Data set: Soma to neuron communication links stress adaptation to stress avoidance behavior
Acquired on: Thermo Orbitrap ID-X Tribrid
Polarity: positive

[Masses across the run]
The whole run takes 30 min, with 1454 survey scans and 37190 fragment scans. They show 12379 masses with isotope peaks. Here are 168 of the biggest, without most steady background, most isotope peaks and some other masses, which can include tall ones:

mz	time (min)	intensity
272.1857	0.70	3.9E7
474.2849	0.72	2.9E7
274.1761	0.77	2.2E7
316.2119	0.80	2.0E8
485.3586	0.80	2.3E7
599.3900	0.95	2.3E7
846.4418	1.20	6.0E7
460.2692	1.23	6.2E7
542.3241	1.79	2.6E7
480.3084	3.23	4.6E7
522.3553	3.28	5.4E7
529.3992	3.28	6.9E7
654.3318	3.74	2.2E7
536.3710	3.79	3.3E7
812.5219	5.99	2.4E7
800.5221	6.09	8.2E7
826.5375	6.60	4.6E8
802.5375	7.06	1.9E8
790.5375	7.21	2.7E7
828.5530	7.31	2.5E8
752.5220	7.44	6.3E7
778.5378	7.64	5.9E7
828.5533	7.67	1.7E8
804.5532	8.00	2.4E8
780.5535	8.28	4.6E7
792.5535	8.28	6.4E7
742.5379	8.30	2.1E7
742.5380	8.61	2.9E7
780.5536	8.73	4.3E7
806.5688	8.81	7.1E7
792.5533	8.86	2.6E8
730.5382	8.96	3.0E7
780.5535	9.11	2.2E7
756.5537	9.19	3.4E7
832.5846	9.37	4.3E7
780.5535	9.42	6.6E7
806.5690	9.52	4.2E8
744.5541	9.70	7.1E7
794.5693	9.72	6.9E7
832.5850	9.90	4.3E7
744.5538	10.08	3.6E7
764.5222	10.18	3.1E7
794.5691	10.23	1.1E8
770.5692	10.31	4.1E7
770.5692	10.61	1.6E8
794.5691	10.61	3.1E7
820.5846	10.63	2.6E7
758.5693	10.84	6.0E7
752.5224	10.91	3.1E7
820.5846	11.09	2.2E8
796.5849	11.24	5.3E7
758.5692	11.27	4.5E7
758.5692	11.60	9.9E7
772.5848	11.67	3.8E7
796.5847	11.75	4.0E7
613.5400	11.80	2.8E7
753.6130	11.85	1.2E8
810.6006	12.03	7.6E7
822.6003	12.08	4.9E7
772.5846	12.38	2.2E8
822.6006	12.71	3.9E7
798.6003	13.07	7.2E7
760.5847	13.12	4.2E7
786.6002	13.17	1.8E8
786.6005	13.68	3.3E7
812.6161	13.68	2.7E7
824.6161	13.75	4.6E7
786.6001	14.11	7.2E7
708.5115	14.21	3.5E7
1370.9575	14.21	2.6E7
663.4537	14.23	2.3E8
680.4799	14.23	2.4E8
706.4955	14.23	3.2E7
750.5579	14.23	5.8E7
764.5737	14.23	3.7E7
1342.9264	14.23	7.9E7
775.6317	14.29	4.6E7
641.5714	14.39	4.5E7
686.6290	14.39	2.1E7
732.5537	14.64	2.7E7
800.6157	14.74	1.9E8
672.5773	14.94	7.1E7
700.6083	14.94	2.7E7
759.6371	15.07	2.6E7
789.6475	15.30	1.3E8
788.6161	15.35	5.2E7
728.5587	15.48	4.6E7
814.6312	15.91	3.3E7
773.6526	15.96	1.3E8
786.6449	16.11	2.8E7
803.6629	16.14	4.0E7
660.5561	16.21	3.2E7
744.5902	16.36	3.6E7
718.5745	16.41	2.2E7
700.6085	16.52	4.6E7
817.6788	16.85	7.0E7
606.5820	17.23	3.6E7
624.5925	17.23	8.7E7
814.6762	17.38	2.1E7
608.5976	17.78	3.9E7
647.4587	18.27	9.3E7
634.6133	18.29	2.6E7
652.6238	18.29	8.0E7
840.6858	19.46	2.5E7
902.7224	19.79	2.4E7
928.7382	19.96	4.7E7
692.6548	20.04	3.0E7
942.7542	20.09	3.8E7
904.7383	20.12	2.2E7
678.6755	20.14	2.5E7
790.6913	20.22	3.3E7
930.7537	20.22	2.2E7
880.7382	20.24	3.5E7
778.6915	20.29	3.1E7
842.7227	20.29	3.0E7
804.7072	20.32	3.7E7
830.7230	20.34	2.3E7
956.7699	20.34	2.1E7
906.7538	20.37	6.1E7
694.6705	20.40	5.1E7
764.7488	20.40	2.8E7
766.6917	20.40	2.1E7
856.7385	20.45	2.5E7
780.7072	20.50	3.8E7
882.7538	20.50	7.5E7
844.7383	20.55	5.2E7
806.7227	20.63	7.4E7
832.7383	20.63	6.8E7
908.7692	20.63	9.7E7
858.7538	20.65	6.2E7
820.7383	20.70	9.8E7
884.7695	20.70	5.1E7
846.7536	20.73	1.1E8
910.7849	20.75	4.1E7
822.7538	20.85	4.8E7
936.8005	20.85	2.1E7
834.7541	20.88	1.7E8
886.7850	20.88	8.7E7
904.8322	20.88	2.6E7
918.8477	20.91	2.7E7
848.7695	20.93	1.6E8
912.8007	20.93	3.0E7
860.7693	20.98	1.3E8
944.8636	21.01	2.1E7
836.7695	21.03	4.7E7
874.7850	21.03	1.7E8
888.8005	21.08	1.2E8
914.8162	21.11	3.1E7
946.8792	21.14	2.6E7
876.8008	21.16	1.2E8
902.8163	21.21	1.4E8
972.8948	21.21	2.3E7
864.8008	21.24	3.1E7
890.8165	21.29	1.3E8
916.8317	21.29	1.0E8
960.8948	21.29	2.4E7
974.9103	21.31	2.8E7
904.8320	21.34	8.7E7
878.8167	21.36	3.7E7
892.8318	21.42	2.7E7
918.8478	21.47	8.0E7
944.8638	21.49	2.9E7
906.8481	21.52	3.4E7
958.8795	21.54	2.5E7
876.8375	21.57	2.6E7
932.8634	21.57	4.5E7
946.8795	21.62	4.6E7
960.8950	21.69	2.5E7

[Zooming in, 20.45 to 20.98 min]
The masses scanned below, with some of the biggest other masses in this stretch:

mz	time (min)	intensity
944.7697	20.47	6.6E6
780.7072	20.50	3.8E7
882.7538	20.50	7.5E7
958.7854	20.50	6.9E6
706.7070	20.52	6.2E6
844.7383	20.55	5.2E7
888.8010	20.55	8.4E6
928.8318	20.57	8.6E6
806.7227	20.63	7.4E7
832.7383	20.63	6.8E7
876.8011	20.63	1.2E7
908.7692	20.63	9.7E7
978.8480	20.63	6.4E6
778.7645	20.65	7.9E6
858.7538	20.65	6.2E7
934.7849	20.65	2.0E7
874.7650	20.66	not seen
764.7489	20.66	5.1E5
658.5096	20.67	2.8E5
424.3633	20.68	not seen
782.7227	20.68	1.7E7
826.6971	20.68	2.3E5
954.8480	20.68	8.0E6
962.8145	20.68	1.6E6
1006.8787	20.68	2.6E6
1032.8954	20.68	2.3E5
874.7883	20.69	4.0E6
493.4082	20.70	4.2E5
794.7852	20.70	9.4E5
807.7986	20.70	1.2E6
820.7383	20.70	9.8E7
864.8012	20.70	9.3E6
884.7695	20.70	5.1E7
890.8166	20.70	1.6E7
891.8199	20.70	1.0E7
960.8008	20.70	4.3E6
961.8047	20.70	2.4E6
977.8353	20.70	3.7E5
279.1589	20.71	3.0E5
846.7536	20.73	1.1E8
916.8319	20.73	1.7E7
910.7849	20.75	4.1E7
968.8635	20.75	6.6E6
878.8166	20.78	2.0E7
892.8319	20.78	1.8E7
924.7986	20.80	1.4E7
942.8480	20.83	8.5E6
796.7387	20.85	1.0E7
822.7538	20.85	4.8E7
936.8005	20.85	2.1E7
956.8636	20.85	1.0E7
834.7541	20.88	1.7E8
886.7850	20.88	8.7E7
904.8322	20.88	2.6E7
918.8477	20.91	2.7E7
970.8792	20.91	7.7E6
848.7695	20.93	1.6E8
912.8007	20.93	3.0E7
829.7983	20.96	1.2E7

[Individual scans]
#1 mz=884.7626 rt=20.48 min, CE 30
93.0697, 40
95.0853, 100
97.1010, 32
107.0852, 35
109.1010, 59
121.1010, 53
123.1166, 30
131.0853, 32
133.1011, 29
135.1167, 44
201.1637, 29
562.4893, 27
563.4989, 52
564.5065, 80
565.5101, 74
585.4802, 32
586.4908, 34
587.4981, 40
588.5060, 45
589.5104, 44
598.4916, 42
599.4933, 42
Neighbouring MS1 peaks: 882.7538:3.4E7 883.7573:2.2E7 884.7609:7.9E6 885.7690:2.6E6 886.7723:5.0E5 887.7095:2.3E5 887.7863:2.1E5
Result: Small ions: 135.1167 C10H15+, 121.1010 C9H13+, 109.1010 C8H13+, 95.0853 C7H11+, 93.0697 C7H9+.

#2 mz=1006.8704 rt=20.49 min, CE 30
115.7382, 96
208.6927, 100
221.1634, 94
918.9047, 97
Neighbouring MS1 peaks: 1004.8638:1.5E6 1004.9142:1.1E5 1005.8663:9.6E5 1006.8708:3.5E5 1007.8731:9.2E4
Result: Tentative composition C65H114NO6+. What was isolated is the M+2 isotope of that ion.

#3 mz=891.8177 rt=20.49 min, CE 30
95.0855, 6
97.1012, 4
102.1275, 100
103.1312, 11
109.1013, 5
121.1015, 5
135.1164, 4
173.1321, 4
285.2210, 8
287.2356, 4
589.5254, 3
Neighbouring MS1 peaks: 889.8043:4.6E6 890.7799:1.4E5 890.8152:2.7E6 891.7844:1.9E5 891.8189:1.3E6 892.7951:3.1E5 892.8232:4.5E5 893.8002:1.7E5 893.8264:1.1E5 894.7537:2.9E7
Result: Tentative composition C56H108NO6+. What was isolated is the M+1 isotope of that ion.

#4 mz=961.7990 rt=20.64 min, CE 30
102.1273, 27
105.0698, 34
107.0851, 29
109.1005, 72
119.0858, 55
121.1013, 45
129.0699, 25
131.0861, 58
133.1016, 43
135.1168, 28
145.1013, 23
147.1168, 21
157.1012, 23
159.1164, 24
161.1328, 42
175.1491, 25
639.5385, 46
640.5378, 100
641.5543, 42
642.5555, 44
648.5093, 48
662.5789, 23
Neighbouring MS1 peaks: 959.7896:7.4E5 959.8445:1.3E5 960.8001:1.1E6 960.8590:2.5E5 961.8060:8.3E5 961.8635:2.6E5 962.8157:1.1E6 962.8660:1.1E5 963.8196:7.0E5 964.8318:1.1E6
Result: Small ions: 135.1168 C10H15+, 121.1013 C9H13+, 119.0858 C9H11+, 107.0851 C8H11+, 105.0698 C8H9+.

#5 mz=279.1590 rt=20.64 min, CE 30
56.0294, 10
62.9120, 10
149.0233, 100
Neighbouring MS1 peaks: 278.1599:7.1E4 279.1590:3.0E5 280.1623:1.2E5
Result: Ion C16H23O4+, likely [M+H]+ of C16H22O4; structure open. Class: Benzene and substituted derivatives.
Ranked candidates for C16H22O4 [M+H]+:
- Dibutyl phthalate, CCCCOC(=O)c1ccccc1C(=O)OCCCC: 0.26
- Octyl hydrogen phthalate, CCCCCCCCOC(=O)c1ccccc1C(=O)O: 0.07
- Diisobutyl phthalate, CC(C)COC(=O)c1ccccc1C(=O)OCC(C)C: 0.06
- not listed: 0.61

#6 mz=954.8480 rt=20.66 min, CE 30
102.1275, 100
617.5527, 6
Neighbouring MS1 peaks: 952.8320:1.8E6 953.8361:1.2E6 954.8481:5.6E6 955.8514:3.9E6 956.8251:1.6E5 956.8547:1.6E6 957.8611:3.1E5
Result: Tentative composition C61H112NO6+. A better scan would help confirm this.

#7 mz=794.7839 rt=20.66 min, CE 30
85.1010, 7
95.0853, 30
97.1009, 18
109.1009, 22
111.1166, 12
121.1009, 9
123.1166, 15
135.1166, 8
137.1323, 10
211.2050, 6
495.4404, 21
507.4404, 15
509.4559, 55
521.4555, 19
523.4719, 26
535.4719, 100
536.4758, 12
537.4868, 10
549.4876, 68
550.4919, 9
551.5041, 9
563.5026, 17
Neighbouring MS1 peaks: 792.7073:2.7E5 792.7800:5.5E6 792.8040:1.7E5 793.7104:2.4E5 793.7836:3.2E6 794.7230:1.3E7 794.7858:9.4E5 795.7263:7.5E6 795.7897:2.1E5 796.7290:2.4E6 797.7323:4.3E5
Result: Small ions: 123.1166 C9H15+, 111.1166 C8H15+, 109.1009 C8H13+, 97.1009 C7H13+, 95.0853 C7H11+. The spectrum may be mixed.

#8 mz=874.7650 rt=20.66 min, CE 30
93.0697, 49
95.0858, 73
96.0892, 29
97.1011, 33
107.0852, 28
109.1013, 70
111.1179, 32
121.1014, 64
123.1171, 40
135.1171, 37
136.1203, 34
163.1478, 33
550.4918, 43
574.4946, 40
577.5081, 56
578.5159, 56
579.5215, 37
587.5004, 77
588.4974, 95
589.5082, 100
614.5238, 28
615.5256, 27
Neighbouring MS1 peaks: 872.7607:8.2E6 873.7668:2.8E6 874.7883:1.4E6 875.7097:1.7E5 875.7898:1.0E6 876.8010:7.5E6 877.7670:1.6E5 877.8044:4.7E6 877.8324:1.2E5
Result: Small ions: 123.1171 C9H15+, 121.1014 C9H13+, 109.1013 C8H13+, 95.0858 C7H11+, 93.0697 C7H9+.

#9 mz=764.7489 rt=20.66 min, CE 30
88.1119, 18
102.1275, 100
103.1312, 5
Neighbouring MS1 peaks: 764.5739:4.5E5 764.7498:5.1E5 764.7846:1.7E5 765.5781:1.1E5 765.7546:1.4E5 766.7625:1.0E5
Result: Tentative composition C49H98NO4+. A better scan would help confirm this. The spectrum may be mixed.

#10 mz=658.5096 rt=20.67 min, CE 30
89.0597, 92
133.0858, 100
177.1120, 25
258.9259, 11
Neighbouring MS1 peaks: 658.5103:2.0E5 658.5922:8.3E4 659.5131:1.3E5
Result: Assigned ions: 177.1120 C8H17O4+, 133.0858 C6H13O3+, 89.0597 C4H9O2+. Ion C33H72NO11+, likely [M+NH4]+ of C33H68O11; structure open. Class: Organooxygen compounds.
Ranked candidates for C33H68O11 [M+NH4]+:
- C13-Alcohol-10-ethoxylate, CCCCCCCCCCCCCOCCOCCOCCOCCOCCOCCOCCOCCOCCOCCO: 0.22
- not listed: 0.78

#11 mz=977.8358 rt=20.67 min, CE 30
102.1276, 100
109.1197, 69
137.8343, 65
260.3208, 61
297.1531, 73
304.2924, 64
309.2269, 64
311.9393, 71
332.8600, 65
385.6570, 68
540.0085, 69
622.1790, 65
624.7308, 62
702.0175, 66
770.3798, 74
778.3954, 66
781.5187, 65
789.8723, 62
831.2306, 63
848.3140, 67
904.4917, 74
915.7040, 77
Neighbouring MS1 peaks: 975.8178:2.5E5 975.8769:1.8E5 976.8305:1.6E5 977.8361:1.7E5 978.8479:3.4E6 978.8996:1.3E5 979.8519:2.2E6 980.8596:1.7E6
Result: Tentative composition C63H110NO6+. What was isolated is the M+1 isotope of that ion.

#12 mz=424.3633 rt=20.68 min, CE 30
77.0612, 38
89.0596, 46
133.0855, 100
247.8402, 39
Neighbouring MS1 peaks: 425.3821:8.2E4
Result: Likely Laureth-5, CCCCCCCCCCCCOCCOCCOCCOCCOCCO or a close isomer (C22H46O6, [M+NH4]+).
Ranked candidates for C22H46O6 [M+NH4]+:
- Laureth-5, CCCCCCCCCCCCOCCOCCOCCOCCOCCO: 0.28
- CCCCCCCCCCCCC(O)COCCOCCOCCOCCO: 0.04
- not listed: 0.68

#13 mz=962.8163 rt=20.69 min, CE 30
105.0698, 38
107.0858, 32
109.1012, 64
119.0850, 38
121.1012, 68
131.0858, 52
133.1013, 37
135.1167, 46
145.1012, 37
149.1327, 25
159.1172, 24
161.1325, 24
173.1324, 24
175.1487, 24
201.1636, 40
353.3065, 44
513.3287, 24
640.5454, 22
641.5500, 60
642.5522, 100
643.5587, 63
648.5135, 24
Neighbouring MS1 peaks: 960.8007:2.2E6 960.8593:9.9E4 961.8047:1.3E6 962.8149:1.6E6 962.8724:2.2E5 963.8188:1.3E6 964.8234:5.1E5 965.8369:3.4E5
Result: Fragments: 641.5500 C42H73O4+, 201.1636 C15H21+, 135.1167 C10H15+, 131.0858 C10H11+, 121.1012 C9H13+, 109.1012 C8H13+. Ion formula C62H108NO6+; adduct and structure open. Class: Glycerolipids.

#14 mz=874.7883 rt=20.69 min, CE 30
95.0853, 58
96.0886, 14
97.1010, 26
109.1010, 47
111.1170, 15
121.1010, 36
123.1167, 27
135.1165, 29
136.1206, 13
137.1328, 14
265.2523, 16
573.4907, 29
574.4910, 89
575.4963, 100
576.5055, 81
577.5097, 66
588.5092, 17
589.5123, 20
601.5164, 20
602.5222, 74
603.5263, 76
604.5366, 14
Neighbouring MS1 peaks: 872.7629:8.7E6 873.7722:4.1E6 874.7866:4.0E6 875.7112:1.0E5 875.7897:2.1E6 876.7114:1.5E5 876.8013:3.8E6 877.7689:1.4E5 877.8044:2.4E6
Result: Peaks explained: 109.1010 C8H13+, 95.0853 C7H11+. Ion formula C55H104NO6+; adduct and structure open.

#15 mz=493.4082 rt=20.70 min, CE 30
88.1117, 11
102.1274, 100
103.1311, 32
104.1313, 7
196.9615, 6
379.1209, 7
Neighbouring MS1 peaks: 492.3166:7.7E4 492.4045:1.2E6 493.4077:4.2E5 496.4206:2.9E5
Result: Tentative composition C30H54NO4+. What was isolated is the M+1 isotope of that ion.

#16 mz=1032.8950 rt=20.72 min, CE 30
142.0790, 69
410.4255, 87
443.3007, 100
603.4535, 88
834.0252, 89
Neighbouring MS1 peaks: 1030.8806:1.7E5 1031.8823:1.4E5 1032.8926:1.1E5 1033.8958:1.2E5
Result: Tentative composition C67H118NO6+.

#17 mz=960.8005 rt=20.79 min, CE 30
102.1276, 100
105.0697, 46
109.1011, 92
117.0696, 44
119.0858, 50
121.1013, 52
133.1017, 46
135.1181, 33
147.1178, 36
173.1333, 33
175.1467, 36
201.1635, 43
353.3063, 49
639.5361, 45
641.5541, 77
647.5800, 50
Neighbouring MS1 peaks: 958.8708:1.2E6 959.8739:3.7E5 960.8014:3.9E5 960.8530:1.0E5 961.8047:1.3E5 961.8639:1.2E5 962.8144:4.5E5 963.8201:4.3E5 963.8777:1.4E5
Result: Assigned product ions: 121.1013 C9H13+, 119.0858 C9H11+, 109.1011 C8H13+, 105.0697 C8H9+. Tentative composition C62H106NO6+.

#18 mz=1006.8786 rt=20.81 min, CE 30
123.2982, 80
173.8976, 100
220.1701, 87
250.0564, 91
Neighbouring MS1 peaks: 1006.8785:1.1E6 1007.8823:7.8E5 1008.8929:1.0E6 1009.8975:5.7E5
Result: Tentative composition C65H116NO6+. A better scan would help confirm this. Some main peaks are unassigned, so the spectrum may be mixed.

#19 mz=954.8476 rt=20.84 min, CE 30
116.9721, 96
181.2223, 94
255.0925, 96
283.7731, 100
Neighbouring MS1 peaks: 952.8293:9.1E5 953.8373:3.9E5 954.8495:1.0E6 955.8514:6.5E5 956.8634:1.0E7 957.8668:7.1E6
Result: Tentative composition C61H112NO6+. A better scan would help confirm this. Some main peaks are unassigned, so the spectrum may be mixed.

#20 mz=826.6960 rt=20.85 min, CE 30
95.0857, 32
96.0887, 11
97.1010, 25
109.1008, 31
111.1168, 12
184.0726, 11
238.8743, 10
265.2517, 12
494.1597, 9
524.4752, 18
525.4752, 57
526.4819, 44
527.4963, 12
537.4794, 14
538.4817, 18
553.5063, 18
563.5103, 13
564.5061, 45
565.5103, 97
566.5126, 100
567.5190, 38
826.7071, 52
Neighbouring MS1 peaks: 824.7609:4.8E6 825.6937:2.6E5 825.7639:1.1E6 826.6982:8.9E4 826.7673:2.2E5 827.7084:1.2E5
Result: Tentative composition C51H94NaO6+. What was isolated is the M+1 isotope of that ion. The spectrum may be mixed.

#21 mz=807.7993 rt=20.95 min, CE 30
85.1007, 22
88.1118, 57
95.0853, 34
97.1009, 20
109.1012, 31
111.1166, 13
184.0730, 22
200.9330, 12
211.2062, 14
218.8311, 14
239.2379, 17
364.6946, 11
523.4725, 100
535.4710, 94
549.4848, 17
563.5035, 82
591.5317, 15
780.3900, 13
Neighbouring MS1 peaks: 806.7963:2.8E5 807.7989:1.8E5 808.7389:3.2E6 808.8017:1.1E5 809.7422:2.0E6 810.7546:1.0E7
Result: Small ions: 109.1012 C8H13+, 97.1009 C7H13+, 95.0853 C7H11+, 88.1118 C5H14N+, 85.1007 C6H13+.

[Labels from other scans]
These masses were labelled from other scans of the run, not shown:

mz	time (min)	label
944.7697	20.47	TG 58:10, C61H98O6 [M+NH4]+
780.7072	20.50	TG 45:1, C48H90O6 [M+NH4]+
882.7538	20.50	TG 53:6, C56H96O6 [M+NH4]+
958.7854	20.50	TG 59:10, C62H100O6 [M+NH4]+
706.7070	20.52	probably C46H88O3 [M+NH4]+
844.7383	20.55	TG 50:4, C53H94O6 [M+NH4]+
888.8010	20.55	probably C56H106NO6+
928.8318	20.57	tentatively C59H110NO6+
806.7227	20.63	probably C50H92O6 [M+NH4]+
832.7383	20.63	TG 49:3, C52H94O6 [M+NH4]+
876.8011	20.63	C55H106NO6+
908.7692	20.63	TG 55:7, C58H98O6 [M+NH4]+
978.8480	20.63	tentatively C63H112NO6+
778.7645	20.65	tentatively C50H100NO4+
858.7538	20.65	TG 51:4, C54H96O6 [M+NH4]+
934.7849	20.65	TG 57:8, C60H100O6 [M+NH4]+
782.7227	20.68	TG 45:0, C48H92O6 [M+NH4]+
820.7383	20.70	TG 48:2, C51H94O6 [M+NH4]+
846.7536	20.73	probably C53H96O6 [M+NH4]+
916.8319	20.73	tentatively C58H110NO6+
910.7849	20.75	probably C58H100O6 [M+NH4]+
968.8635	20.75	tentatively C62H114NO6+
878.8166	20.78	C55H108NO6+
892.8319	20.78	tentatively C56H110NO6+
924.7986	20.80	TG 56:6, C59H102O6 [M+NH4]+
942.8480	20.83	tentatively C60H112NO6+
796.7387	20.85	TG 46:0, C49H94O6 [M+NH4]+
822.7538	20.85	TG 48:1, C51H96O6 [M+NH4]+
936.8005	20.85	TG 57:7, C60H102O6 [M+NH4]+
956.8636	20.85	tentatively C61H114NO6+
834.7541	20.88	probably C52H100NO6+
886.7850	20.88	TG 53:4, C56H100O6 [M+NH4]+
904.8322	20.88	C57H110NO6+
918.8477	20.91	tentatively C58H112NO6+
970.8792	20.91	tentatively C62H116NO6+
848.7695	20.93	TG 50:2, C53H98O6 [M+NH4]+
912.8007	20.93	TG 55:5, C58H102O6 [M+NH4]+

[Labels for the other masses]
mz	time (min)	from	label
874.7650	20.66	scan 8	not assigned
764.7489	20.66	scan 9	tentatively C49H98NO4+ (the spectrum may be mixed)
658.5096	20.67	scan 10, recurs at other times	probably C33H68O11 [M+NH4]+ (perhaps background, or a peak's tail)
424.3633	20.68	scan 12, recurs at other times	likely Laureth-5 or an isomer, C22H46O6 [M+NH4]+, usually a lab contaminant (not in the survey scan, so doubtful) (perhaps background, or a peak's tail)
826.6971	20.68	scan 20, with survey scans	probably an isotope peak of 825.6942
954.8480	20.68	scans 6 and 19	tentatively C61H112NO6+
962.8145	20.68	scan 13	C62H108NO6+
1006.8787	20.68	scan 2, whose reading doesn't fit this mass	not assigned
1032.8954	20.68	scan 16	tentatively C67H118NO6+
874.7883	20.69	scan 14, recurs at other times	probably C55H104NO6+ (perhaps background, or a peak's tail)
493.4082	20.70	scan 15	perhaps an isotope peak of C30H54NO4+
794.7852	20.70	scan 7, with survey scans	probably an isotope peak of 792.7801
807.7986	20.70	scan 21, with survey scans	probably an isotope peak of 806.7958
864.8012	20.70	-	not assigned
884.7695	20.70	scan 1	not assigned
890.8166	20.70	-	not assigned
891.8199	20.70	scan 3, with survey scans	probably an isotope peak of 890.8166
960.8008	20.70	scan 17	tentatively C62H106NO6+
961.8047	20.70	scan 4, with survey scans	probably an isotope peak of 960.8008
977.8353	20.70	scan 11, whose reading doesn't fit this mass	not assigned
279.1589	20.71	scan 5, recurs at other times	probably C16H22O4 [M+H]+ (perhaps background, or a peak's tail)
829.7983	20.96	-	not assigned